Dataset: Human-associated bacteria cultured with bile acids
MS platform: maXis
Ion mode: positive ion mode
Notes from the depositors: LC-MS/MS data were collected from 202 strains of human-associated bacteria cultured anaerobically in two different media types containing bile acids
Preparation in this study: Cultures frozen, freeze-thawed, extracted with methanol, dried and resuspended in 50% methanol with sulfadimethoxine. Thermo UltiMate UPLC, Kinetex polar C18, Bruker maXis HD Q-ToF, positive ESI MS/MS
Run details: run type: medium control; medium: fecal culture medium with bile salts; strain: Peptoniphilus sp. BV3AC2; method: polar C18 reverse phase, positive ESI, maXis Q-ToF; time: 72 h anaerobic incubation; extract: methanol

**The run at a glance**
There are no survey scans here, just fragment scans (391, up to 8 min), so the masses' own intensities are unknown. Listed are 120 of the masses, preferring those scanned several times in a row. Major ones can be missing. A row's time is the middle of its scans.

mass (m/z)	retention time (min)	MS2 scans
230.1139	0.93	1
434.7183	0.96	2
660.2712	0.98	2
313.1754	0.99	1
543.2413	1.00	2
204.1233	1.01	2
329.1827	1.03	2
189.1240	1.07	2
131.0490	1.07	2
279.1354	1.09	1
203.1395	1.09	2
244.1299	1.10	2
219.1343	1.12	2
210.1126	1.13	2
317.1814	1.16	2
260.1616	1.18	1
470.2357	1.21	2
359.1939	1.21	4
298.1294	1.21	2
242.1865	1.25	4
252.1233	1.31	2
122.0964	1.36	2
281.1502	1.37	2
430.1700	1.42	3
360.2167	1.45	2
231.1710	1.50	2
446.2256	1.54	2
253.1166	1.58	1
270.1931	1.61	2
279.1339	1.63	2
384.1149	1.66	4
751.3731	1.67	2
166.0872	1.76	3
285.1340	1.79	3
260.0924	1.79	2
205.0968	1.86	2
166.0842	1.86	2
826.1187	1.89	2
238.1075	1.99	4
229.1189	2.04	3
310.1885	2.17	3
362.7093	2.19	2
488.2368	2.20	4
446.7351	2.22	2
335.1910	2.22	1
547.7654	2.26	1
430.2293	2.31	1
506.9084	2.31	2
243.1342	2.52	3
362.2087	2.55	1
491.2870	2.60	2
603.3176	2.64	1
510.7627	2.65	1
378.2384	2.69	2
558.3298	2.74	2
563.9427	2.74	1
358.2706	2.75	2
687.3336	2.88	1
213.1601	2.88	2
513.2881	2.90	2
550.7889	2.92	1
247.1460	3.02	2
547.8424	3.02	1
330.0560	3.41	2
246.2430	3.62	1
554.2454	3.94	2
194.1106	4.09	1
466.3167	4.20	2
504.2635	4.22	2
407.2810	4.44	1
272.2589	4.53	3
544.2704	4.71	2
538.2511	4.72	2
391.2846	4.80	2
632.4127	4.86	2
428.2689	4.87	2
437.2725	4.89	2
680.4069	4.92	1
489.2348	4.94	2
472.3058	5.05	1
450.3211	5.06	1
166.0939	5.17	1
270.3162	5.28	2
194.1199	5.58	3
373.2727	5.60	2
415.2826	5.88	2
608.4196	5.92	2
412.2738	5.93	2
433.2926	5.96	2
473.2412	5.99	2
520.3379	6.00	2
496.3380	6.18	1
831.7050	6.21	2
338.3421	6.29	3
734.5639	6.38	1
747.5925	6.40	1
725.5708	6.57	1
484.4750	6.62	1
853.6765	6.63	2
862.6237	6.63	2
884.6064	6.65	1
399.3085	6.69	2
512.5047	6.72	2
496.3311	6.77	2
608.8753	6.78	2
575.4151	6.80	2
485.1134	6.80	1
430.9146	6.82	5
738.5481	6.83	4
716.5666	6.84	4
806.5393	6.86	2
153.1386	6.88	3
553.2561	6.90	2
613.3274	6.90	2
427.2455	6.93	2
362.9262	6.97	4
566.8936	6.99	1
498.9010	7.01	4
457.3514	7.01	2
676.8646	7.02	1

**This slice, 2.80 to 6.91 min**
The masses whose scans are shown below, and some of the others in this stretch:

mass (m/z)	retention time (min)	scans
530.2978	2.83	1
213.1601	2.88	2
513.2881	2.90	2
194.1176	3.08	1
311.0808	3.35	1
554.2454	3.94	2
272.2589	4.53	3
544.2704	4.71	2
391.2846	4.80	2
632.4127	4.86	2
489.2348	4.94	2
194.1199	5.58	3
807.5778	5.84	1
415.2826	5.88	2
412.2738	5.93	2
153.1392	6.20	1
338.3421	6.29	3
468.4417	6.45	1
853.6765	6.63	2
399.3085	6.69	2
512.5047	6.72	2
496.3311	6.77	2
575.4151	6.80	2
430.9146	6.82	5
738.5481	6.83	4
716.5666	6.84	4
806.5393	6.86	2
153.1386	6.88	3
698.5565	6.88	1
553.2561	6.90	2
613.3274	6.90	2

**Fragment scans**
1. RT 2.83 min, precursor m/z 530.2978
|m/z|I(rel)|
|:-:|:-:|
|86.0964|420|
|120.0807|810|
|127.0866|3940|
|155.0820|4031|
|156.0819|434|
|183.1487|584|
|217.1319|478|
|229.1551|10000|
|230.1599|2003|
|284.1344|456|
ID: Likely formula C27H39N5O6 ([M+H]+, ion C27H40N5O6+).
Structure candidates for C27H39N5O6 [M+H]+, most likely first:
- CCC(C)C(NC(=O)C1CCCN1C(=O)C(Cc1ccccc1)NC(=O)C1CCCN1C(=O)CN)C(=O)O: 0.49
- CC(C)CC(NC(=O)C1CCCN1C(=O)C(Cc1ccccc1)NC(=O)C1CCCN1C(=O)CN)C(=O)O: 0.21
- something else: 0.30
Annotated peaks:
- 284.1344 C11H18N5O4+
- 229.1551 C11H21N2O3+
- 183.1487 C10H19N2O+
- 155.0820 C7H11N2O2+
- 127.0866 C6H11N2O+
- 120.0807 C8H10N+
- 86.0964 C5H12N+

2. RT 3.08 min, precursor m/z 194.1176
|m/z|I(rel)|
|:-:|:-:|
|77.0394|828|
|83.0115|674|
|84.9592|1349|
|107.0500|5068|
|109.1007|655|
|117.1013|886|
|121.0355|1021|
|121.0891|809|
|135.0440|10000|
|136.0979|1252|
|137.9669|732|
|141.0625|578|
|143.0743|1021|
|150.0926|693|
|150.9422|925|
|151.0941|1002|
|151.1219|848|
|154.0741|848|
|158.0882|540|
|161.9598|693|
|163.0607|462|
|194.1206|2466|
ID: Ion formula C11H16NO2+; adduct and structure open.
Annotated peaks:
- 135.0440 C8H7O2+
- 109.1007 C8H13+
- 107.0500 C7H7O+
- 77.0394 C6H5+

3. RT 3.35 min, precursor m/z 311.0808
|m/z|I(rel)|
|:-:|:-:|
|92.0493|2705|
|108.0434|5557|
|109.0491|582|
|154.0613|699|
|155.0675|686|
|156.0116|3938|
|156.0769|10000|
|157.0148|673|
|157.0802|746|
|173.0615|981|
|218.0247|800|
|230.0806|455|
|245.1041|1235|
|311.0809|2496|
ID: Ion formula C12H15N4O4S+; adduct and structure open. Likely class: Benzene and substituted derivatives.
Annotated peaks:
- 311.0809 precursor
- 245.1041 C12H13N4O2+
- 156.0769 C6H10N3O2+
- 156.0116 C6H6NO2S+
- 154.0613 C6H8N3O2+
- 92.0493 C6H6N+

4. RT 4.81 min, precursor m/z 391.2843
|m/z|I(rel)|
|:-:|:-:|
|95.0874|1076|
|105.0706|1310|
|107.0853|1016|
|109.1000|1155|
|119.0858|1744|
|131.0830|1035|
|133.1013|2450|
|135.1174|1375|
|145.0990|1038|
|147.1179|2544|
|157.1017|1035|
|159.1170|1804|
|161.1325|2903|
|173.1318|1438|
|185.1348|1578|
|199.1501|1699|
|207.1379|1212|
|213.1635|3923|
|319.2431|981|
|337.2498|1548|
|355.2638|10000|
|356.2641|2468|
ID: cholic acid, C24H40O5, [M+H-H2O]+, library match (level 2). SMILES CC(CCC(=O)O)C1CCC2C3C(O)CC4CC(O)CCC4(C)C3CC(O)C12C Ambiguous: Muricholic acid (CC(CCC(=O)O)C1CCC2C3C(O)C(O)C4CC(O)CCC4(C)C3CCC12C) fits too.
Annotated peaks:
- 355.2638 C24H35O2+
- 319.2431 C24H31+
- 213.1635 C16H21+
- 207.1379 C13H19O2+
- 173.1318 C13H17+
- 161.1325 C12H17+
- 159.1170 C12H15+
- 157.1017 C12H13+
- 135.1174 C10H15+
- 133.1013 C10H13+
- 119.0858 C9H11+
- 107.0853 C8H11+
- 105.0706 C8H9+

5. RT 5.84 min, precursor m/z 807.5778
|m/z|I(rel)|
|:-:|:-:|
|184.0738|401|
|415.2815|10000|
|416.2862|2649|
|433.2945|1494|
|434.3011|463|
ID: Ion formula C48H80NaO8+; adduct and structure open.
Annotated peaks:
- 415.2815 C24H40NaO4+

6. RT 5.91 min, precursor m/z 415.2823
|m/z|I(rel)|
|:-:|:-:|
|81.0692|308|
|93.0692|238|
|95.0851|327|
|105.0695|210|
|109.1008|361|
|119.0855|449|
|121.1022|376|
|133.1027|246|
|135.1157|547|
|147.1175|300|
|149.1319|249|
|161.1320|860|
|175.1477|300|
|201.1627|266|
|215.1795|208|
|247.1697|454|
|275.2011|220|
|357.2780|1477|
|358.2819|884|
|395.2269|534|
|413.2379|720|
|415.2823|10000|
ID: ChenoDeoxyCholic acid, CC(CCC(=O)O)C1CCC2C3C(O)CC4CC(O)CCC4(C)C3CCC12C or a close isomer (C24H40O4, [M+Na]+).
Annotated peaks:
- 415.2823 precursor
- 275.2011 C18H27O2+
- 247.1697 C16H23O2+
- 215.1795 C16H23+
- 201.1627 C15H21+
- 175.1477 C13H19+
- 161.1320 C12H17+
- 149.1319 C11H17+
- 147.1175 C11H15+
- 119.0855 C9H11+
- 109.1008 C8H13+
- 105.0695 C8H9+
- 95.0851 C7H11+
- 93.0692 C7H9+
- 81.0692 C6H9+

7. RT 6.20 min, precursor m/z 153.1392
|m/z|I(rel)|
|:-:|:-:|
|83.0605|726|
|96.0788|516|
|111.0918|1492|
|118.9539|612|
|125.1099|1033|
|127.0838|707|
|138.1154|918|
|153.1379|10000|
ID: Ion formula C9H17N2+; adduct and structure open.
Annotated peaks:
- 153.1379 precursor
- 111.0918 C6H11N2+
- 83.0605 C4H7N2+

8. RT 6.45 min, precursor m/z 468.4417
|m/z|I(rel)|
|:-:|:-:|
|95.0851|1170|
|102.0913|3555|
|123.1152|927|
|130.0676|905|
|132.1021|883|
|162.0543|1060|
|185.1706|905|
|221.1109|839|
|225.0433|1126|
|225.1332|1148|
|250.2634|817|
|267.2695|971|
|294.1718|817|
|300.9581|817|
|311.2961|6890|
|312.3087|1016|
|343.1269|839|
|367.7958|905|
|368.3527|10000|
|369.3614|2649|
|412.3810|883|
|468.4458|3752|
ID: Ion formula C29H58NO3+; adduct and structure open.
Annotated peaks:
- 468.4458 precursor
- 412.3810 C25H50NO3+
- 368.3527 C23H46NO2+
- 311.2961 C20H39O2+
- 267.2695 C18H35O+
- 132.1021 C6H14NO2+
- 102.0913 C5H12NO+
- 95.0851 C7H11+

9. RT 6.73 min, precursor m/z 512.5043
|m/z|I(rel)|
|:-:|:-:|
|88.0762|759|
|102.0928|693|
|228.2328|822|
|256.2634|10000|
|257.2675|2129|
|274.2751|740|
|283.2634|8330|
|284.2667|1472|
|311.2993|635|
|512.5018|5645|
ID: Ion formula C32H66NO3+; adduct and structure open.
Annotated peaks:
- 512.5018 precursor
- 283.2634 C18H35O2+
- 274.2751 C16H36NO2+
- 256.2634 C16H34NO+
- 228.2328 C14H30NO+
- 88.0762 C4H10NO+

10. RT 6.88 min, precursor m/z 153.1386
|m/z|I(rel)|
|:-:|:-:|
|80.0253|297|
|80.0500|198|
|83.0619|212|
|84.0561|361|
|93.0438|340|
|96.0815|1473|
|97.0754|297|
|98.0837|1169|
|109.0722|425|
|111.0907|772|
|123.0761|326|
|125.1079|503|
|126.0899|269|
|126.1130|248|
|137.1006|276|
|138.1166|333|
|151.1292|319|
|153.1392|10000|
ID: Ion formula C9H17N2+; adduct and structure open.
Annotated peaks:
- 153.1392 precursor
- 125.1079 C7H13N2+
- 111.0907 C6H11N2+
- 97.0754 C5H9N2+
- 96.0815 C6H10N+
- 80.0500 C5H6N+

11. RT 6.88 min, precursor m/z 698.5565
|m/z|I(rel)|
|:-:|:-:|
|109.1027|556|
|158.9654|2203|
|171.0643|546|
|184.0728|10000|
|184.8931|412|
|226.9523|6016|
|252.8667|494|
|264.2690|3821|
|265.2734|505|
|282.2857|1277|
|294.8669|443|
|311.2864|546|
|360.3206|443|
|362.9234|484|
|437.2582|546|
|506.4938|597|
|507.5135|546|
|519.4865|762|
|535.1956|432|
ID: Lipid: HexCer 18:1;O2/16:1 (C40H75NO8, [M+H]+).
Annotated peaks:
- 507.5135 C34H67O2+
- 506.4938 C33H64NO2+
- 264.2690 C18H34N+
- 171.0643 C8H11O4+

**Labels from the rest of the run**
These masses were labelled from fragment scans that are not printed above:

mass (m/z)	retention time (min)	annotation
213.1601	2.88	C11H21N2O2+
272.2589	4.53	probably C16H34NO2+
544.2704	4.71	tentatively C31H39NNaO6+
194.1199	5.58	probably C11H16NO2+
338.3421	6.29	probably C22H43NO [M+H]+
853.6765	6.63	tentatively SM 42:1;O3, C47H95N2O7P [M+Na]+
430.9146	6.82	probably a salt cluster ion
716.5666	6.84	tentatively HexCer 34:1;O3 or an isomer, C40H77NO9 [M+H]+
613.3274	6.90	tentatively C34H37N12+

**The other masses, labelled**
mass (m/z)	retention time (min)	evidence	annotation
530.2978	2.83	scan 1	probably C27H39N5O6 [M+H]+
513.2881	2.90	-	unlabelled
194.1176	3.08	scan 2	C11H16NO2+
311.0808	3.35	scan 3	C12H15N4O4S+
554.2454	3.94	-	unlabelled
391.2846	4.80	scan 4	putatively cholic acid or an isomer, C24H40O5 [M+H-H2O]+
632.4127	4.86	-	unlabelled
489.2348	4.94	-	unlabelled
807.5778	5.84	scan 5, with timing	probably [2M+Na]+ of the molecule that gives 415.2826 (ChenoDeoxyCholic acid or an isomer)
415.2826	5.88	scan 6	ChenoDeoxyCholic acid or an isomer, C24H40O4 [M+Na]+
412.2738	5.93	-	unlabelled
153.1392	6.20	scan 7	C9H17N2+
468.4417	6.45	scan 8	C29H58NO3+
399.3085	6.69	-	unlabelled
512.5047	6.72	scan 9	C32H66NO3+
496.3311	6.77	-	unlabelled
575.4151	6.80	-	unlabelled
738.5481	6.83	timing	probably [M+Na]+ of the molecule that gives 716.5666 (tentatively HexCer 34:1;O3 or an isomer)
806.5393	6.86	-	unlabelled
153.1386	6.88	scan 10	C9H17N2+
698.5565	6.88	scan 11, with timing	HexCer 18:1;O2/16:1, C40H75NO8 [M+H]+, though it may just be [M+H-H2O]+ of the molecule that gives 716.5666 (tentatively HexCer 34:1;O3 or an isomer)
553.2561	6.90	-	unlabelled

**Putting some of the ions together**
- At 5.88 min, 2 masses probably come from one molecule, ChenoDeoxyCholic acid or an isomer (C24H40O4): 415.2826 [M+Na]+ and 807.5778 [2M+Na]+.
- At 6.84 min, 2 masses probably come from one molecule, tentatively HexCer 34:1;O3 or an isomer (C40H77NO9): 716.5666 [M+H]+ and 738.5481 [M+Na]+.